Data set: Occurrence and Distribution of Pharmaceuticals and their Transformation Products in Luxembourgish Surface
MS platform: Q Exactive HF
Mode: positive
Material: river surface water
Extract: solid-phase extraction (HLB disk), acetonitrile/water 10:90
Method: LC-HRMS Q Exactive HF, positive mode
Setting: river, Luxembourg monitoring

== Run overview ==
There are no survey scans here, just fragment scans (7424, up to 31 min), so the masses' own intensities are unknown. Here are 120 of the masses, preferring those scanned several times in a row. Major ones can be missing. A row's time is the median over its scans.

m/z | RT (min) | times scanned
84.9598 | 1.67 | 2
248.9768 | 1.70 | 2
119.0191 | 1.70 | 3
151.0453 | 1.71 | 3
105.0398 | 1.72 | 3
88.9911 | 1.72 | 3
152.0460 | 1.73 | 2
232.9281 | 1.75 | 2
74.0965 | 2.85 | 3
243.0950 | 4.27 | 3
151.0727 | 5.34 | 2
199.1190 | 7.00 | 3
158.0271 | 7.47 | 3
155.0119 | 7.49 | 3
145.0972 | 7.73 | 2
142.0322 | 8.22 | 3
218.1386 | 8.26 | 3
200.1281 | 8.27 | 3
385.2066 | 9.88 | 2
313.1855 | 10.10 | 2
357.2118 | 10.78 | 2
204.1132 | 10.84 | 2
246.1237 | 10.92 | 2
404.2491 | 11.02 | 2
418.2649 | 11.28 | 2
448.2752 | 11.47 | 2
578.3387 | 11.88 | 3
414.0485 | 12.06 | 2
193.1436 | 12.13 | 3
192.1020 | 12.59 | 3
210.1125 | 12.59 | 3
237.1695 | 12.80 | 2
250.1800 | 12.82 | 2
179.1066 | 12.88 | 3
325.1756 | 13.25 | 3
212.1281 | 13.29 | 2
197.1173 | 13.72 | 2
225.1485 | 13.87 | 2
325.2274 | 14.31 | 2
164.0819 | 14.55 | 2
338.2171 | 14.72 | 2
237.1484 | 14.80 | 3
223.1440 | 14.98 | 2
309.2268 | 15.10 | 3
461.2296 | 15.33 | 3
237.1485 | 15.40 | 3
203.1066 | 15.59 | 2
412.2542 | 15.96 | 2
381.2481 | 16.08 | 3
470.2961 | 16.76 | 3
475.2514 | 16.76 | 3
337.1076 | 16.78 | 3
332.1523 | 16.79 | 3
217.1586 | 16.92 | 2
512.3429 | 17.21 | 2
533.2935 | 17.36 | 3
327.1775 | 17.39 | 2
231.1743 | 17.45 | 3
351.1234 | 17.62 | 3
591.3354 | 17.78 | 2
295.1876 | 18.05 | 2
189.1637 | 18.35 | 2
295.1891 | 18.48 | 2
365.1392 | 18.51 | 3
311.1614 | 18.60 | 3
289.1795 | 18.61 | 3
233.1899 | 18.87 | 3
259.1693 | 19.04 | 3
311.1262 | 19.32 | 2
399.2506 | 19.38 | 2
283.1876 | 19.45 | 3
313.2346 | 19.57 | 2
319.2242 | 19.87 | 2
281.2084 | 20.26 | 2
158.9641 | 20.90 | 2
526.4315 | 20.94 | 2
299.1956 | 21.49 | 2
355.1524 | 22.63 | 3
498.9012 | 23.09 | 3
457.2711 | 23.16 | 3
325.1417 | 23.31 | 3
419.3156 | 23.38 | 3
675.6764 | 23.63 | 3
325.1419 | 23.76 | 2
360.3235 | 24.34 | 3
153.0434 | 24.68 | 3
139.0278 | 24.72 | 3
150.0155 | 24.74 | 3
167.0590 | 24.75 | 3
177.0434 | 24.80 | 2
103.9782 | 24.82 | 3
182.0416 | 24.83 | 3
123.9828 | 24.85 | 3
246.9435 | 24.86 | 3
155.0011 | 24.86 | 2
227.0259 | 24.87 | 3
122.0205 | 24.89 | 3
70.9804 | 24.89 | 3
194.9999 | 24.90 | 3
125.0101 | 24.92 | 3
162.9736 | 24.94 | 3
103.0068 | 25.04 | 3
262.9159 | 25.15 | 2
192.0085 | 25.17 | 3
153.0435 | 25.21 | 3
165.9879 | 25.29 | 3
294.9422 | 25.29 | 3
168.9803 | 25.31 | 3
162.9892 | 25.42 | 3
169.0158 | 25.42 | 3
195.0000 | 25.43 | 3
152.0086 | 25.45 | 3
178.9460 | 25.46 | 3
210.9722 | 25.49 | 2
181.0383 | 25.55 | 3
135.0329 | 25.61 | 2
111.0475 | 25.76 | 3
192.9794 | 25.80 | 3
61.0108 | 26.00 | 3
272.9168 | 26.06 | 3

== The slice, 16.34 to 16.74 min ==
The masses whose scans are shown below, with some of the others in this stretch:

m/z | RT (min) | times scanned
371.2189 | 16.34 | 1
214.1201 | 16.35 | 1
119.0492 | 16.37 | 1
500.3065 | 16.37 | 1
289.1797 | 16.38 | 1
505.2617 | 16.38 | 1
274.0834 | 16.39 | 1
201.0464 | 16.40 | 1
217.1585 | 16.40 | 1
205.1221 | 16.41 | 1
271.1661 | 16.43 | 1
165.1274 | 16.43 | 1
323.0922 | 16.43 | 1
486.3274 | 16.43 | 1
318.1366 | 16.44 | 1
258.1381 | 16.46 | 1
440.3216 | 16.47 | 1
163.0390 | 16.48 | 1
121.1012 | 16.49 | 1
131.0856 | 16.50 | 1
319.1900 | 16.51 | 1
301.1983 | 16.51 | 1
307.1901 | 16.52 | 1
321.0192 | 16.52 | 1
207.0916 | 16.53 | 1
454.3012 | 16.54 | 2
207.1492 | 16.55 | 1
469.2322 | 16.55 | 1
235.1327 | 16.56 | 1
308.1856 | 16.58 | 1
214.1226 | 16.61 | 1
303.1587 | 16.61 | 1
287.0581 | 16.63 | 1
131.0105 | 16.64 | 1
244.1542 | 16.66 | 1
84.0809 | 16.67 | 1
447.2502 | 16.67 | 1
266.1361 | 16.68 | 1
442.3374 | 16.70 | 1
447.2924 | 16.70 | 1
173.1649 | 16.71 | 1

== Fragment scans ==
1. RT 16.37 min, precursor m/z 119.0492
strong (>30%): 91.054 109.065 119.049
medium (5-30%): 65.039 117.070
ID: Ion formula C8H7O+; adduct and structure open.

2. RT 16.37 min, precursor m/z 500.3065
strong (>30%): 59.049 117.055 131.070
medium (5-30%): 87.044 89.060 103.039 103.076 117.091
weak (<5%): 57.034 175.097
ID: Ion C22H46NO11+, likely [M+NH4]+ of C22H42O11; structure open.

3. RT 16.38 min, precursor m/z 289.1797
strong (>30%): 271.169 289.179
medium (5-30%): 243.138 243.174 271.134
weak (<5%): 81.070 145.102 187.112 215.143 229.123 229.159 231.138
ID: Ion formula C18H25O3+; adduct and structure open.

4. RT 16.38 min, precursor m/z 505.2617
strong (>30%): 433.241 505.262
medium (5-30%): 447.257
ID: Elutes with scan 2, and the two masses fit one molecule, C22H42O11, as [M+NH4]+ there and [M+Na]+ here. That would make the ion C22H42NaO11+.
Structure candidates for C22H42O11 [M+Na]+, most likely first:
C=CCOCCOCCOCCOCCOCCOCCOCCOCCOCCC(=O)O, p=42%
CCCCCC(=O)OCCOCCOCCOCCOCCOCCOCCOCC(=O)O, p=17%
O=C(O)CCOCCOCCOCCOCCOCCOCCOCCOC1CCCCO1, p=8%
not listed, p=33%

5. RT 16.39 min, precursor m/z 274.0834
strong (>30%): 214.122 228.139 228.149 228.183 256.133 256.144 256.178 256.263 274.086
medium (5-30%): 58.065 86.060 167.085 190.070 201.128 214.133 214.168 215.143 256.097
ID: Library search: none. No formula scored well. By mass alone: 86.060 C4H8NO+, 58.065 C3H8N+.

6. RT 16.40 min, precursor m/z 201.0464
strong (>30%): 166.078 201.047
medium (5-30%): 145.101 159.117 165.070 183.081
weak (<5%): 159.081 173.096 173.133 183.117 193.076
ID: Ion C13H10Cl+, likely [M+H-H2O]+ of C13H11ClO; structure open. Class: Benzene and substituted derivatives. A better scan would help confirm this.
Structure candidates for C13H11ClO [M+H-H2O]+, most likely first:
4-Chlorobenzhydrol, OC(c1ccccc1)c1ccc(Cl)cc1, p=38%
(2-chlorophenyl)(phenyl)methanol, OC(c1ccccc1)c1ccccc1Cl, p=7%
(3-chlorophenyl)-phenylmethanol, OC(c1ccccc1)c1cccc(Cl)c1, p=3%
not listed, p=52%

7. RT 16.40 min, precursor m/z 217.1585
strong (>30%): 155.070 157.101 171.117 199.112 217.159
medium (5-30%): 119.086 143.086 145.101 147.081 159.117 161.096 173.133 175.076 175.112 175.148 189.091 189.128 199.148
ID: Ion formula C15H21O+; adduct and structure open.

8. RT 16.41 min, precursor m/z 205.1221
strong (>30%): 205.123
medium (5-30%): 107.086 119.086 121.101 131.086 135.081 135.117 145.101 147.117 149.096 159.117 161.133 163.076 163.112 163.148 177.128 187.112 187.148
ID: Ion formula C13H17O2+; adduct and structure open.

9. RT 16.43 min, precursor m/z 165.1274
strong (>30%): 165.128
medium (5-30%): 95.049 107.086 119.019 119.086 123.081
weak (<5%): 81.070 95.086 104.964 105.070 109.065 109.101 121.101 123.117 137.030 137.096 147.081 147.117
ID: Ion formula C11H17O+; adduct and structure open.

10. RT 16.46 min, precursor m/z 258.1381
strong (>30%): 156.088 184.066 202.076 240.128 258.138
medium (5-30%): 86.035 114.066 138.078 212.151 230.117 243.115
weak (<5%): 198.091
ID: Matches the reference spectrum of Terbutrynesulfoxide. Formula C10H19N5OS, ion [M+H]+, structure CCNc1nc(NC(C)(C)C)nc(S(C)=O)n1.

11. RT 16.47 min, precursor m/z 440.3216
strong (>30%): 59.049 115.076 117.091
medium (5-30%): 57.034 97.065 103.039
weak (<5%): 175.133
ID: Ion C21H46NO8+, likely [M+NH4]+ of C21H42O8; structure open. Class: Organooxygen compounds.
Structure candidates for C21H42O8 [M+NH4]+, most likely first:
CC(O)COC(C)COC(C)COC(C)COC(C)COC(C)COCC1CO1 (in silico), p=10%
CC(=O)COC(C)COC(C)COC(C)COC(C)COC(C)COC(C)CO (in silico), p=3%
not listed, p=87%

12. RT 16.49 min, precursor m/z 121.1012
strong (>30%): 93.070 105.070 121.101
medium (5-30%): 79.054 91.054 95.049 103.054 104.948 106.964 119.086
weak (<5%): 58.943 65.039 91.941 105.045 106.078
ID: Ion formula C9H13+; adduct and structure open.

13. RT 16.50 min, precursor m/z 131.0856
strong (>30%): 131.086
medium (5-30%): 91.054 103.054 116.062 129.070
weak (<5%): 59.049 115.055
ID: Ion formula C10H11+; adduct and structure open. Class: Benzene and substituted derivatives.

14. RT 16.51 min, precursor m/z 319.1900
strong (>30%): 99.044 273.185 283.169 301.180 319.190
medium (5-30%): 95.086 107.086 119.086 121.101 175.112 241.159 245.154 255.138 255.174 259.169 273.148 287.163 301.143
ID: Ion formula C19H27O4+; adduct and structure open.

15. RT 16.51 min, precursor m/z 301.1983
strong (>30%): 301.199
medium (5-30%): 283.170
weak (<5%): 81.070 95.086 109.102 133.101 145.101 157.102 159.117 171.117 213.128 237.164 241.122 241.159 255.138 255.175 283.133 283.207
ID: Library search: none. No formula scored well. By mass alone: 159.117 C12H15+, 157.102 C12H13+, 109.102 C8H13+, 95.086 C7H11+, 81.070 C6H9+.

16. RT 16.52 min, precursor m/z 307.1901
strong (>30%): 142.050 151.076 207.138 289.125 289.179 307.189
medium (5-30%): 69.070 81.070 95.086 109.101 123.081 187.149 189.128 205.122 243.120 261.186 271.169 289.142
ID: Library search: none. No formula scored well. Losses from the precursor: H2O to 289.179, 2 H2O to 271.169, CH2O2 to 261.186. By mass alone: 123.081 C8H11O+, 109.101 C8H13+, 95.086 C7H11+, 81.070 C6H9+, 69.070 C5H9+.

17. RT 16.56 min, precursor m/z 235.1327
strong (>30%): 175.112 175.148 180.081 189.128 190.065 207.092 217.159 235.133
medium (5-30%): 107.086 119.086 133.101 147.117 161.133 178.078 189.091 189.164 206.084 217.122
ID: Ion C14H19O3+, likely [M+H]+ of C14H18O3; structure open.

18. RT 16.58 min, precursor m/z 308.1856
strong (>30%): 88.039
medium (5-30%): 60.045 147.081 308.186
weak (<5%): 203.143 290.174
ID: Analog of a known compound (CC(C)(C)c1ccc(CCCNC(CC(N)=O)C(=O)O)cc1); mass difference +0.9840, +O -HN. So [M+H]+ of C17H25NO4. The formula is firmer than the structure.

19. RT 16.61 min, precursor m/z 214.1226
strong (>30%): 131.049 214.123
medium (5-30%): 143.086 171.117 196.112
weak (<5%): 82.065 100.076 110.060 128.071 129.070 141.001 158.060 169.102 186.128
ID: Ion C14H16NO+, likely [M+H]+ of C14H15NO; structure open.

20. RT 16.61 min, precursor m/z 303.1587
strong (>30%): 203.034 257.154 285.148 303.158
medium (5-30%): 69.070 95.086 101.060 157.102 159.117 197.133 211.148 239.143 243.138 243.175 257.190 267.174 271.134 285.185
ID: Ion formula C18H23O4+; adduct and structure open.

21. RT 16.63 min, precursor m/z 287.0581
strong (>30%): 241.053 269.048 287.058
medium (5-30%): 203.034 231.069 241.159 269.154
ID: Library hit: Oxazepam; C15H11ClN2O2; [M+H]+; O=C1Nc2ccc(Cl)cc2C(c2ccccc2)=NC1O. Belongs to Organoheterocyclic compounds / Benzodiazepines.

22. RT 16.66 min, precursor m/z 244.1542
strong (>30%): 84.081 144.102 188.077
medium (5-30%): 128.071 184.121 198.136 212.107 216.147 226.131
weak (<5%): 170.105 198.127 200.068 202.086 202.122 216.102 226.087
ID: Ion formula C12H22NO4+; adduct and structure open.

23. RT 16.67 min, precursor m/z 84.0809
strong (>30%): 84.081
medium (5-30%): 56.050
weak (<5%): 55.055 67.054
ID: Ion formula C5H10N+; adduct and structure open.
Structure candidates, most likely first:
Prolinol, OCC1CCCN1 as [M+H-H2O]+, p=14%
piperidin-3-ol, OC1CCCNC1 as [M+H-H2O]+, p=10%
Tetrahydropyridine, C1=CNCCC1 as [M+H]+, p=5%
not listed, p=71%

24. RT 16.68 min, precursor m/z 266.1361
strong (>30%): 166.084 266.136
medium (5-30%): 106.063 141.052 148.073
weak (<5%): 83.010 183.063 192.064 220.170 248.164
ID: Tentatively Icaridin acid, CCC(C)OC(=O)N1CCCCC1CC(=O)O or a related isomer (C12H21NO4, [M+Na]+).

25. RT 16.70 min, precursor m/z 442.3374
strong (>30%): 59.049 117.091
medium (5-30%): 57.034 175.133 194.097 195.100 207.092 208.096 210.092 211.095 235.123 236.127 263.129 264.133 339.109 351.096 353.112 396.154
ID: [M+NH4]+ of C21H44O8, probably PPG (7), CC(O)COC(C)COC(C)COC(C)COC(C)COC(C)COC(C)CO. Class: Organooxygen compounds.
Structure candidates for C21H44O8 [M+NH4]+, most likely first:
PPG (7), CC(O)COC(C)COC(C)COC(C)COC(C)COC(C)COC(C)CO, p=82%
not listed, p=18%

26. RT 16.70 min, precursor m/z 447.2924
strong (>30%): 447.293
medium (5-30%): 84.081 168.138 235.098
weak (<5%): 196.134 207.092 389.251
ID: Appears at about the same time as scan 25, and together they fit one molecule, C21H44O8, as [M+NH4]+ there and [M+Na]+ here. Without that clue: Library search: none. No formula scored well. By mass alone: 84.081 C5H10N+.

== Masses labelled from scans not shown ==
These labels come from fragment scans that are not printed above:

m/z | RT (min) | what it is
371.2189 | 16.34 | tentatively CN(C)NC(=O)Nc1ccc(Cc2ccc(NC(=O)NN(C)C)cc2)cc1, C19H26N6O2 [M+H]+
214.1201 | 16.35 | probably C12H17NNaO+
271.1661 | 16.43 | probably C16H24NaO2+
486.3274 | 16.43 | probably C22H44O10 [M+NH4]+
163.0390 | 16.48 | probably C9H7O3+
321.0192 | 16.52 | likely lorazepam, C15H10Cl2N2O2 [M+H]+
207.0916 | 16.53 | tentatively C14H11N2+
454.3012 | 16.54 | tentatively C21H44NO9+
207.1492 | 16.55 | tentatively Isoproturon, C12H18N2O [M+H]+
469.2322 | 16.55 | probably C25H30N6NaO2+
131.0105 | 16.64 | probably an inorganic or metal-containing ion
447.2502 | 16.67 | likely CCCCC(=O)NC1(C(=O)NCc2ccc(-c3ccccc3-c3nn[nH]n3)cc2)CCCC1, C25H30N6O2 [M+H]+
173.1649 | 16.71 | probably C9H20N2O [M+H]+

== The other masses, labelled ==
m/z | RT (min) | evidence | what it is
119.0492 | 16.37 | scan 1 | C8H7O+
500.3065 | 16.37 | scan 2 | probably C22H42O11 [M+NH4]+
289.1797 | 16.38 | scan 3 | C18H25O3+
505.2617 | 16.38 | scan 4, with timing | probably [M+Na]+ of the molecule that gives 500.3065 (C22H42O11)
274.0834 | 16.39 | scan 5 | no label
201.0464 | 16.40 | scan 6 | probably C13H11ClO [M+H-H2O]+
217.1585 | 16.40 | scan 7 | C15H21O+
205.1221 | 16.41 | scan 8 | C13H17O2+
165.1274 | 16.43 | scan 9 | C11H17O+
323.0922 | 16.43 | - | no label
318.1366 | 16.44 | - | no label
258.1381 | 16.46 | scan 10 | putatively Terbutrynesulfoxide, C10H19N5OS [M+H]+
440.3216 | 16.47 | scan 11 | probably C21H42O8 [M+NH4]+
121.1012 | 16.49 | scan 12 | C9H13+
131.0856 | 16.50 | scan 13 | C10H11+
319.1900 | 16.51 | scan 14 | C19H27O4+
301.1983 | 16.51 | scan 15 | no label
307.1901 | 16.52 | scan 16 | no label
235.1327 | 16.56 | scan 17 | probably C14H18O3 [M+H]+
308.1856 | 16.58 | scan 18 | probably C17H25NO4 [M+H]+
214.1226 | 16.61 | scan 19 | probably C14H15NO [M+H]+
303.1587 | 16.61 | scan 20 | C18H23O4+
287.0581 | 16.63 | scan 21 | putatively Oxazepam, C15H11ClN2O2 [M+H]+
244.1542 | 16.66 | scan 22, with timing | probably [M+H]+ of the molecule that gives 266.1361 (tentatively Icaridin acid or an isomer)
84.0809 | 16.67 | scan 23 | C5H10N+
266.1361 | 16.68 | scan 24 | tentatively Icaridin acid or an isomer, C12H21NO4 [M+Na]+
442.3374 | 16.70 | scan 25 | likely PPG (7), C21H44O8 [M+NH4]+, usually a lab contaminant
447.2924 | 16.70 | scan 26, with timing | probably [M+Na]+ of the molecule that gives 442.3374 (likely PPG (7)), usually a lab contaminant

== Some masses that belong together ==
- At 16.37 min, 2 masses probably come from one molecule, C22H42O11: 500.3065 [M+NH4]+ and 505.2617 [M+Na]+.
- At 16.68 min, 2 masses probably come from one molecule, tentatively Icaridin acid or an isomer (C12H21NO4): 266.1361 [M+Na]+ and 244.1542 [M+H]+.
- At 16.70 min, 2 masses probably come from one molecule, likely PPG (7) (C21H44O8), usually a lab contaminant: 442.3374 [M+NH4]+ and 447.2924 [M+Na]+.